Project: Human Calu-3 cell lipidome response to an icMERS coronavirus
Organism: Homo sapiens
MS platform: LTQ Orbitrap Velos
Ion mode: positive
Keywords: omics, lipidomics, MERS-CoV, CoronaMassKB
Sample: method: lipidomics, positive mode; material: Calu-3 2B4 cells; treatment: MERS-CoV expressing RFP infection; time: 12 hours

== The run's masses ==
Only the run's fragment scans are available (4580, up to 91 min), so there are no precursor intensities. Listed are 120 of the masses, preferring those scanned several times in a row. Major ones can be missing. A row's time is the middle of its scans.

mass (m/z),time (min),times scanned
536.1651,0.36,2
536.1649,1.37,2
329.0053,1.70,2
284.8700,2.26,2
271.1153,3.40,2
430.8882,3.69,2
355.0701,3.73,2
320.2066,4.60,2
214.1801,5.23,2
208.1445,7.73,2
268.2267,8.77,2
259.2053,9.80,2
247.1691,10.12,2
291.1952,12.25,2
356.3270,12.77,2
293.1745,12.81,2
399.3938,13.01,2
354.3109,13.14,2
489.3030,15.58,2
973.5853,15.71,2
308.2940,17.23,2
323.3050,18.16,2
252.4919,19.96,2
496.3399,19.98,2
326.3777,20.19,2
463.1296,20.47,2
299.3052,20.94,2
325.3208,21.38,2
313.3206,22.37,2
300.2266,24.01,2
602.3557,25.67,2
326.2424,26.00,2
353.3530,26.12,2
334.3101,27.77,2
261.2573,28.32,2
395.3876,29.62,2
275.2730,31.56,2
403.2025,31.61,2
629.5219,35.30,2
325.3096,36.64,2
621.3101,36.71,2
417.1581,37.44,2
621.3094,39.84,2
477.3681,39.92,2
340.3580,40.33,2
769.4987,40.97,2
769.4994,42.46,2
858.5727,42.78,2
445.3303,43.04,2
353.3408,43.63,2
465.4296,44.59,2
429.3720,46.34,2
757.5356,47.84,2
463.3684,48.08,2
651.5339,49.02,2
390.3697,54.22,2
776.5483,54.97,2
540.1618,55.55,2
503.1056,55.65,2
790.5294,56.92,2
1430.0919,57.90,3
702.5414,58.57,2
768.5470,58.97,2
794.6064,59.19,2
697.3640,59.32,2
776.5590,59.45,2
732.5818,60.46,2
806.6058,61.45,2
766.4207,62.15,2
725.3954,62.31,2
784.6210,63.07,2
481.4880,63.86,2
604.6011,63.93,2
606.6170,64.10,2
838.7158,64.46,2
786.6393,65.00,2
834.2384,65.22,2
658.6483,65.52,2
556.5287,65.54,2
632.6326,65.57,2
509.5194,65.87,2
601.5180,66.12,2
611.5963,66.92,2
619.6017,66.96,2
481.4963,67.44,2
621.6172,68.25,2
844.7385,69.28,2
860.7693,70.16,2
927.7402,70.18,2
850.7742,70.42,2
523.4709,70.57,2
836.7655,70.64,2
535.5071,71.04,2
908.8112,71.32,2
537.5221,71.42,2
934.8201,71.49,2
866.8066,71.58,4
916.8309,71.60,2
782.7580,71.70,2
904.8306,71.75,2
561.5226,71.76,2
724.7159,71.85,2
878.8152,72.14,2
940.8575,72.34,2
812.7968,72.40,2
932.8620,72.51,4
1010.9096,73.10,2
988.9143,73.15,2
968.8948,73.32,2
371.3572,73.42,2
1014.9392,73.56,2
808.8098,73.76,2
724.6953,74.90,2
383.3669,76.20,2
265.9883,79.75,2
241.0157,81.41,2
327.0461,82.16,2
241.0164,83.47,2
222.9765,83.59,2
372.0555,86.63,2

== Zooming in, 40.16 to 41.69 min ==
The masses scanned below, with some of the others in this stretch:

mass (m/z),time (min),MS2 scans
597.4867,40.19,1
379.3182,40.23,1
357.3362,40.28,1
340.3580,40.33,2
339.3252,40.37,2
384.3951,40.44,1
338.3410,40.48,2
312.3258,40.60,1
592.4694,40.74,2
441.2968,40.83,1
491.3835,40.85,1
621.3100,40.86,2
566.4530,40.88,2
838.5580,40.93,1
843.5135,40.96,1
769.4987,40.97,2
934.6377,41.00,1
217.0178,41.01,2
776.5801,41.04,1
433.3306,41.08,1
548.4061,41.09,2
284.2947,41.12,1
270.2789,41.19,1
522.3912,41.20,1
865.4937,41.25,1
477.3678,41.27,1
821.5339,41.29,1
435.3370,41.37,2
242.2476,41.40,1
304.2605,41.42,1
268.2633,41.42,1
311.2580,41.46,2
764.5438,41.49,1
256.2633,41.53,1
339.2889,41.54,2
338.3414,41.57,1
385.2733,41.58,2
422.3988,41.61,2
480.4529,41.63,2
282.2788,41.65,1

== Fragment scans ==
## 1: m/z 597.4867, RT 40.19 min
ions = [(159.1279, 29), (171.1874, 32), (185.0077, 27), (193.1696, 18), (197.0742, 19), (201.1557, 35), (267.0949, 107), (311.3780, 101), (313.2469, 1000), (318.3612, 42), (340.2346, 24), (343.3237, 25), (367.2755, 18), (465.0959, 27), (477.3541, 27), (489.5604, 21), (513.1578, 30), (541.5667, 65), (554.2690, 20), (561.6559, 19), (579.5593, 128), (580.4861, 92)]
Best ion formula, uncertain: C39H65O4+. Some main peaks are unassigned, so the spectrum may be mixed.

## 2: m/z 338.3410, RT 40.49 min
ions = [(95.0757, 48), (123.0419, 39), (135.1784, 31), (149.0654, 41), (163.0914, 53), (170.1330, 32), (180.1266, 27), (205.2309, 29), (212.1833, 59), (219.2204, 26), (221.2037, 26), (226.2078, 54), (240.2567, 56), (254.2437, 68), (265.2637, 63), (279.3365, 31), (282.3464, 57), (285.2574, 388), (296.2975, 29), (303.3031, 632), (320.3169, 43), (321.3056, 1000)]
Composition C22H44NO+; not identified further. This scan alone may not settle the call.

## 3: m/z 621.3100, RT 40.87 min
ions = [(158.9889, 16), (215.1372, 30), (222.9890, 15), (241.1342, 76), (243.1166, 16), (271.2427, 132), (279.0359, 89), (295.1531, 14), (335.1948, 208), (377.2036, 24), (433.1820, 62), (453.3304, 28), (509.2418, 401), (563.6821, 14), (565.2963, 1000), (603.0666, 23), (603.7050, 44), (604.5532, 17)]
Composition C33H51O7P2+; not identified further. This scan alone may not settle the call. Some main peaks are unassigned, so the spectrum may be mixed.

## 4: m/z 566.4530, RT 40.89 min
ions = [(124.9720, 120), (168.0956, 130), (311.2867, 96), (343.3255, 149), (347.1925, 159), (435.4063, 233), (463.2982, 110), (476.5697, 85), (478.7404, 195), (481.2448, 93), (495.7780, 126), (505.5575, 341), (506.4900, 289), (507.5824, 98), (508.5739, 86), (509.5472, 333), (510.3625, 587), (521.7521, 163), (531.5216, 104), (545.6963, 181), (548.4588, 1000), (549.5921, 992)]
Composition C30H65NO6P+; not identified further. This scan alone may not settle the call. Some main peaks are unassigned, so the spectrum may be mixed.

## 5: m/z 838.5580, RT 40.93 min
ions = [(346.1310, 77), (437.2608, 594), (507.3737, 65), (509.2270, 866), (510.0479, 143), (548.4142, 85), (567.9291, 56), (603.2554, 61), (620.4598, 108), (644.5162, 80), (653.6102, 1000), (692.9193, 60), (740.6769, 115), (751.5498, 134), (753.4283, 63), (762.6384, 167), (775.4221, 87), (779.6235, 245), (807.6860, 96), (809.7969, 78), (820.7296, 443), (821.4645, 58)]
Best ion formula, uncertain: C46H81NO10P+.

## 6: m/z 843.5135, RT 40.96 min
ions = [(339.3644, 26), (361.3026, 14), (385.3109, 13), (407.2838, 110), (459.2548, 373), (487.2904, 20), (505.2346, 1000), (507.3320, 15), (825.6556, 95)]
C46H77NaO10P+; most likely C46H77O10P as [M+Na]+. No structure assigned. Estimated probability 0.89. Class: Glycerophospholipids. This scan alone may not settle the call.

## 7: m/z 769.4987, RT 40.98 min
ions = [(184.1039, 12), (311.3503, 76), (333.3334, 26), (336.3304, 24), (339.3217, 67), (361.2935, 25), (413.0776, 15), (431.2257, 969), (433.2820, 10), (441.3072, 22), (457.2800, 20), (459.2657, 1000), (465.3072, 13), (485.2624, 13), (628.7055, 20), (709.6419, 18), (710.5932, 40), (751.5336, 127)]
Best ion formula, uncertain: C40H75NaO10P+. This ion alone may not settle the call.

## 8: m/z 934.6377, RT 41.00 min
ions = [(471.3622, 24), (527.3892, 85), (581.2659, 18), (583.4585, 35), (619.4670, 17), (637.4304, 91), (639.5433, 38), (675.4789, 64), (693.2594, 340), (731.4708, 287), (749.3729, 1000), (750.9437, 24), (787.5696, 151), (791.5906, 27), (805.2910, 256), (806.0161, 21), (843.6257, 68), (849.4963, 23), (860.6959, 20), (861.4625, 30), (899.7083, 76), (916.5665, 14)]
Best ion formula, uncertain: C56H88NO10+. This scan alone may not settle the call. Some main peaks are unassigned, so the spectrum may be mixed.

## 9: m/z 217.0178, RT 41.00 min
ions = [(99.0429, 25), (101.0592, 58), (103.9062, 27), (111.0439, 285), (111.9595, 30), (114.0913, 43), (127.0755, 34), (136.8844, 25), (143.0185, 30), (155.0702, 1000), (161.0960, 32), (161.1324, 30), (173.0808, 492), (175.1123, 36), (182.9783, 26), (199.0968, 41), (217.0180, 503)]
Fragments with one fitting formula: 111.0439 C6H7O2+.

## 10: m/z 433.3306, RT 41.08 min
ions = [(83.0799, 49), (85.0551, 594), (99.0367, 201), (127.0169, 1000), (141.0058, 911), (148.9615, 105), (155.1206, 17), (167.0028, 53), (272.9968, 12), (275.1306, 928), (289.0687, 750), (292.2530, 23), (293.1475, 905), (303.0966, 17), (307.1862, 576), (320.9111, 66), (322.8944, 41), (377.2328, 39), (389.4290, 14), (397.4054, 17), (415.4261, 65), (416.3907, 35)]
Best ion formula, uncertain: C27H45O4+. This scan alone may not settle the call. Some main peaks are unassigned, so the spectrum may be mixed.

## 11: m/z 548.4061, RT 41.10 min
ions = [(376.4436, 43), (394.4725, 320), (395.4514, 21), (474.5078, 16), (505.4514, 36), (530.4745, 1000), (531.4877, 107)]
Best ion formula, uncertain: C29H59NO6P+. This scan alone may not settle the call. Some main peaks are unassigned, so the spectrum may be mixed.

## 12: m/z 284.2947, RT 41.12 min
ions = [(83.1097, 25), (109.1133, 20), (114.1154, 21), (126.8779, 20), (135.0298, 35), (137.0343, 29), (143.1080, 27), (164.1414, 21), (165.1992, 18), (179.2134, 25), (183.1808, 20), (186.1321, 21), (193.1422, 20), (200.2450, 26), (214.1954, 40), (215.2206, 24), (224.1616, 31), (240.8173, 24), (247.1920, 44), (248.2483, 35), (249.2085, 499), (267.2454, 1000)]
Best ion formula, uncertain: C18H38NO+. Some main peaks are unassigned, so the spectrum may be mixed.

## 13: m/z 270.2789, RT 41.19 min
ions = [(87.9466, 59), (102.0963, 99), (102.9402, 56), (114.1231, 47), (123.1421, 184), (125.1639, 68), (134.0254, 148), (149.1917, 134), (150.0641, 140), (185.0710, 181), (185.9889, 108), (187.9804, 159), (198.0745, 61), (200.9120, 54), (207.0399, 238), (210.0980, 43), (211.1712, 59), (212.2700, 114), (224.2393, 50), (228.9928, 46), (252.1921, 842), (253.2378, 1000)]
Best ion formula, uncertain: C17H36NO+. Some main peaks are unassigned, so the spectrum may be mixed.

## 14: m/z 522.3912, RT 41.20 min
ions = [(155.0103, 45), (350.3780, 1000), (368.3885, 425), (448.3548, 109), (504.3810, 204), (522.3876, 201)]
A weak lead: LPE O-22:1, C27H56NO6P, [M+H]+. Estimated probability 0.91.
Peak formulas, by exact mass: 155.0103: C3H8O5P+; 350.3780: C24H48N+ (loss of C3H9O6P); 368.3885: C24H50NO+ (loss of C3H7O5P); 448.3548: C24H51NO4P+ (loss of C3H6O2); 504.3810: C27H55NO5P+ (loss of H2O); 522.3876: C27H57NO6P+ (precursor)

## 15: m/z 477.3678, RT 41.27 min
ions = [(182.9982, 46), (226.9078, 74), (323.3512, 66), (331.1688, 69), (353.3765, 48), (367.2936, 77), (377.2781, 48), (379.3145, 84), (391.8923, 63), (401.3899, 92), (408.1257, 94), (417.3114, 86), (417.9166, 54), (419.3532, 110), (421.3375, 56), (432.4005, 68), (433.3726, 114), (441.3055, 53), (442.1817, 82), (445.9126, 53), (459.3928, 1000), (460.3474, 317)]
Best ion formula, uncertain: C28H49N2O4+.

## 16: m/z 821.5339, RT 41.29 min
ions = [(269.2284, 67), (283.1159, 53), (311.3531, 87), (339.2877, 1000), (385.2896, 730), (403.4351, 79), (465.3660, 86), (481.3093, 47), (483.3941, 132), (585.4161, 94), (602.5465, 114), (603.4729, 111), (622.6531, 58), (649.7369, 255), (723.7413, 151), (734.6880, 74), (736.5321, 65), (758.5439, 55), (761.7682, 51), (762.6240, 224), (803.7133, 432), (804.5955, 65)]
C46H78O10P+; most likely C46H77O10P as [M+H]+. No structure assigned. Estimated probability 0.73. Class: Glycerophospholipids. This scan alone may not settle the call.
Peak formulas, by exact mass: 339.2877: C21H39O3+; 385.2896: C29H37+; 481.3093: C27H46O5P+; 483.3941: C29H56O3P+; 585.4161: C36H57O6+; 603.4729: C34H68O6P+

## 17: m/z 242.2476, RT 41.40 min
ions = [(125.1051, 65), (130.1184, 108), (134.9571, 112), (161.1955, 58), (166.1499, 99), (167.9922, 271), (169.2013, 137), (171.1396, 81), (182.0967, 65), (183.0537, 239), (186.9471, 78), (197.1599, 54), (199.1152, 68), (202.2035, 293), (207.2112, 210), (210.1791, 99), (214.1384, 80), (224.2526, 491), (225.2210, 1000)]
Best ion formula, uncertain: C15H32NO+. Some main peaks are unassigned, so the spectrum may be mixed.

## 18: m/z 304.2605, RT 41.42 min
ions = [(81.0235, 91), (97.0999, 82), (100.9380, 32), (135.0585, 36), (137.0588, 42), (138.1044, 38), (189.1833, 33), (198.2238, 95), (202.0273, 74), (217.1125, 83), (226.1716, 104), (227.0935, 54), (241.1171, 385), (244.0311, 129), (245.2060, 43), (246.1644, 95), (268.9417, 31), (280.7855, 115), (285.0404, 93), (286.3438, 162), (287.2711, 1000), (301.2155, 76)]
Composition C18H35NNaO+; not identified further. This ion alone may not settle the call. Some main peaks are unassigned, so the spectrum may be mixed.

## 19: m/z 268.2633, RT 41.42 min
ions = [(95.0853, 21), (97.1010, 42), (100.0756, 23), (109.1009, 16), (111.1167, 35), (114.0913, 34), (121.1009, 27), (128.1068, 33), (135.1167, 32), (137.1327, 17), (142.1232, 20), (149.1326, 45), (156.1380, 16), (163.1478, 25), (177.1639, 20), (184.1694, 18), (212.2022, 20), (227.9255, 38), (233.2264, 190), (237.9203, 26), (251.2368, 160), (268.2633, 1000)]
A weak lead: FA 17:1 amide, C17H33NO, [M+H]+. Estimated probability 0.57.
Peak formulas, by exact mass: 95.0853: C7H11+ (loss of C10H23NO); 97.1010: C7H13+ (loss of C10H21NO); 100.0756: C5H10NO+ (loss of C12H24); 109.1009: C8H13+ (loss of C9H21NO); 111.1167: C8H15+ (loss of C9H19NO); 114.0913: C6H12NO+ (loss of C11H22); 121.1009: C9H13+; 128.1068: C7H14NO+ (loss of C10H20); 135.1167: C10H15+; 137.1327: C10H17+ (loss of C7H17NO); 142.1232: C8H16NO+ (loss of C9H18); 156.1380: C9H18NO+ (loss of C8H16); 184.1694: C11H22NO+ (loss of C6H12); 233.2264: C17H29+ (loss of H2O + NH3); 251.2368: C17H31O+ (loss of NH3); 268.2633: C17H34NO+ (precursor)

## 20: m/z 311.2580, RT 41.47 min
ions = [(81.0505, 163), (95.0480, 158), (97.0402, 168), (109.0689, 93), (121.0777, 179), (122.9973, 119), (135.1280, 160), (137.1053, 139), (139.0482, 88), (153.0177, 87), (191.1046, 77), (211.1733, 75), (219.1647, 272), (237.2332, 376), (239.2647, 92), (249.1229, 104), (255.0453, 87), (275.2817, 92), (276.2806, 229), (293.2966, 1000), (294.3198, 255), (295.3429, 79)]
Composition C19H35O3+; not identified further. This scan alone may not settle the call. Some main peaks are unassigned, so the spectrum may be mixed.

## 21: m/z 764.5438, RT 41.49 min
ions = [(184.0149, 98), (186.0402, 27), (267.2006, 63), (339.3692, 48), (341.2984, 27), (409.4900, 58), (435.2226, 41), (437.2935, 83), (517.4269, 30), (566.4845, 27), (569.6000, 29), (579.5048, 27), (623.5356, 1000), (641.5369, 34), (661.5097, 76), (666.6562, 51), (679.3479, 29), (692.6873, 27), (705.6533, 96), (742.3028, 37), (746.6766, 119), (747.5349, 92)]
Best ion formula, uncertain: C40H79NO10P+. Estimated probability 0.74. Class: Glycerophospholipids. This scan alone may not settle the call.
Peak formulas, by exact mass: 184.0149: C7H7NO3P+; 623.5356: C35H76O6P+ (loss of C5H3NO4)

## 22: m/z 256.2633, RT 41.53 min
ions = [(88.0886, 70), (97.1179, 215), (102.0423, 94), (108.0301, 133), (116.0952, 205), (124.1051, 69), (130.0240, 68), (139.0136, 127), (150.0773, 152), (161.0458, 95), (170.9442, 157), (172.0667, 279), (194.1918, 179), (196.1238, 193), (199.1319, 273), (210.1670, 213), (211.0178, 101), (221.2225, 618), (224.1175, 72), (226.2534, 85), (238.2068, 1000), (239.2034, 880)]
Best ion formula, uncertain: C16H34NO+. This scan alone may not settle the call. Some main peaks are unassigned, so the spectrum may be mixed.

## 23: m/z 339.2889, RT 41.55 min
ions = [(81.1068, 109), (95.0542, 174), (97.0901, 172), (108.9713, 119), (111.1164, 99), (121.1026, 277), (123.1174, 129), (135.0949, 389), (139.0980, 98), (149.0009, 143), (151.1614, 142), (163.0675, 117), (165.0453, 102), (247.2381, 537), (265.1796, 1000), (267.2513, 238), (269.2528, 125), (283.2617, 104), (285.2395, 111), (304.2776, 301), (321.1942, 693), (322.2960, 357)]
Best ion formula, uncertain: C21H39O3+. Some main peaks are unassigned, so the spectrum may be mixed.

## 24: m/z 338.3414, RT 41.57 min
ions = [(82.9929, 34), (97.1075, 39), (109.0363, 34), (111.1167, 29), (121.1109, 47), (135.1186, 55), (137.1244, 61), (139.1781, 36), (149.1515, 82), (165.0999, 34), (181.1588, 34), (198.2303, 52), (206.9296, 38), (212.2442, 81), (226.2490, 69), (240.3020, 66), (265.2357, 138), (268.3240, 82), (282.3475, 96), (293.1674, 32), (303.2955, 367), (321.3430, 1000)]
Composition C22H44NO+; not identified further. This scan alone may not settle the call. Some main peaks are unassigned, so the spectrum may be mixed.

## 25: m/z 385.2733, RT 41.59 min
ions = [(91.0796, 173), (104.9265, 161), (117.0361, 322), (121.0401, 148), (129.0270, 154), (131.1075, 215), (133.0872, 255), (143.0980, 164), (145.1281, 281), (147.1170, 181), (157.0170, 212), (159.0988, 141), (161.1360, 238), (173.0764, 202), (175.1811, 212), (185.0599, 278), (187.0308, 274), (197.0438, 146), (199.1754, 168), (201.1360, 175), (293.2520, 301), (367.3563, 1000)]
Composition C25H37O3+; not identified further. This scan alone may not settle the call. Some main peaks are unassigned, so the spectrum may be mixed.

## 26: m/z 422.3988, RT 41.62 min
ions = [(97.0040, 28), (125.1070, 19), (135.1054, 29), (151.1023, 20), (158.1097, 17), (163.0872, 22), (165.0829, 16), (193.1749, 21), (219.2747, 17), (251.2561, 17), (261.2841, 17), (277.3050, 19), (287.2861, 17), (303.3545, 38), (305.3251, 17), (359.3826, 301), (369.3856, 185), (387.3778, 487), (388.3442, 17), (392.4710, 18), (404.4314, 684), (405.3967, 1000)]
Best ion formula, uncertain: C27H52NO2+. This scan alone may not settle the call. Some main peaks are unassigned, so the spectrum may be mixed.

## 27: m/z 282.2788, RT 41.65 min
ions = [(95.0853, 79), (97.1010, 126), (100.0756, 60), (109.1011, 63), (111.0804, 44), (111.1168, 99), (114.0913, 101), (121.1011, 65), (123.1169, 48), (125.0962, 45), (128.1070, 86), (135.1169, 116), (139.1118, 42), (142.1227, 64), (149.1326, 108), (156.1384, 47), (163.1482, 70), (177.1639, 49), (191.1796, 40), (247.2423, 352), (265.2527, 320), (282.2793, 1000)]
A weak lead: FA 18:1 amide, C18H35NO, [M+H]+. Estimated probability 0.61.
Peak formulas, by exact mass: 95.0853: C7H11+ (loss of C11H25NO); 97.1010: C7H13+ (loss of C11H23NO); 100.0756: C5H10NO+ (loss of C13H26); 109.1011: C8H13+ (loss of C10H23NO); 111.0804: C7H11O+ (loss of C11H25N); 111.1168: C8H15+ (loss of C10H21NO); 114.0913: C6H12NO+ (loss of C12H24); 121.1011: C9H13+; 123.1169: C9H15+ (loss of C9H21NO); 125.0962: C8H13O+ (loss of C10H23N); 128.1070: C7H14NO+ (loss of C11H22); 135.1169: C10H15+; 139.1118: C9H15O+ (loss of C9H21N); 142.1227: C8H16NO+ (loss of C10H20); 149.1326: C11H17+; 156.1384: C9H18NO+ (loss of C9H18); 247.2423: C18H31+ (loss of H2O + NH3); 265.2527: C18H33O+ (loss of NH3); 282.2793: C18H36NO+ (precursor)

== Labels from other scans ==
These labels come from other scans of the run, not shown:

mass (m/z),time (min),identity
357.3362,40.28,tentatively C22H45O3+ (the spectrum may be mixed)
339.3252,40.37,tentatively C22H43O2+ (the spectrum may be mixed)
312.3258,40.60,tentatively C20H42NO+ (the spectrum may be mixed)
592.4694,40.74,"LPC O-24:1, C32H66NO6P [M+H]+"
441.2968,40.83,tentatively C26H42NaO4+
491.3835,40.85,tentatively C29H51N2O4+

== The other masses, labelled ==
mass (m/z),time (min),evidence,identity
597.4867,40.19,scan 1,tentatively C39H65O4+ (the spectrum may be mixed)
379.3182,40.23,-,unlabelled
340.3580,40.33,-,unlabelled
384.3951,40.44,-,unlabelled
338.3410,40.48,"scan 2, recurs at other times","probably C22H44NO+ (perhaps background, or a peak's tail)"
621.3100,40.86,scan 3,probably C33H51O7P2+ (the spectrum may be mixed)
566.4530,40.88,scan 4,probably C30H65NO6P+ (the spectrum may be mixed)
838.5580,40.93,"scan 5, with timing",probably [M+NH4]+ of the molecule that gives 843.5135 (C46H77O10P)
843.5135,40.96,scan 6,probably C46H77O10P [M+Na]+
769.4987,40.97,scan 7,tentatively C40H75NaO10P+
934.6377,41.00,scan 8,tentatively C56H88NO10+ (the spectrum may be mixed)
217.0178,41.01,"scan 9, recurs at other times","unlabelled (perhaps background, or a peak's tail)"
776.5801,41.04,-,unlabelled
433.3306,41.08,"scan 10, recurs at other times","tentatively C27H45O4+ (the spectrum may be mixed) (perhaps background, or a peak's tail)"
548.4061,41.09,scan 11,tentatively C29H59NO6P+ (the spectrum may be mixed)
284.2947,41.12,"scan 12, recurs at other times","tentatively C18H38NO+ (the spectrum may be mixed) (perhaps background, or a peak's tail)"
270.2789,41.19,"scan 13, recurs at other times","tentatively C17H36NO+ (the spectrum may be mixed) (perhaps background, or a peak's tail)"
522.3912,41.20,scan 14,"tentatively LPE O-22:1, C27H56NO6P [M+H]+"
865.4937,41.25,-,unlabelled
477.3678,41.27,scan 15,tentatively C28H49N2O4+
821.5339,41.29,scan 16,probably C46H77O10P [M+H]+
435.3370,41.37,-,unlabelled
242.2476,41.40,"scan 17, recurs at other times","tentatively C15H32NO+ (the spectrum may be mixed) (perhaps background, or a peak's tail)"
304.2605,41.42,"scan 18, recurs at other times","probably C18H35NNaO+ (the spectrum may be mixed) (perhaps background, or a peak's tail)"
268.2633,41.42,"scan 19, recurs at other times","tentatively FA 17:1 amide, C17H33NO [M+H]+, usually a lab contaminant (perhaps background, or a peak's tail)"
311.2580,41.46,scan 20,probably C19H35O3+ (the spectrum may be mixed)
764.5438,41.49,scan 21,tentatively C40H79NO10P+
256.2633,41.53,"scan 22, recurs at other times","tentatively C16H34NO+ (the spectrum may be mixed) (perhaps background, or a peak's tail)"
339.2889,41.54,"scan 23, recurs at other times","tentatively C21H39O3+ (the spectrum may be mixed) (perhaps background, or a peak's tail)"
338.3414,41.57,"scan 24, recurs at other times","probably C22H44NO+ (the spectrum may be mixed) (perhaps background, or a peak's tail)"
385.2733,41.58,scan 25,probably C25H37O3+ (the spectrum may be mixed)
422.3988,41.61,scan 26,tentatively C27H52NO2+ (the spectrum may be mixed)
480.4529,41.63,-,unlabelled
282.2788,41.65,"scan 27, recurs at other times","tentatively FA 18:1 amide, C18H35NO [M+H]+, usually a lab contaminant (perhaps background, or a peak's tail)"

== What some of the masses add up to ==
- At 40.96 min, 2 masses probably come from one molecule, C46H77O10P: 843.5135 [M+Na]+ and 838.5580 [M+NH4]+.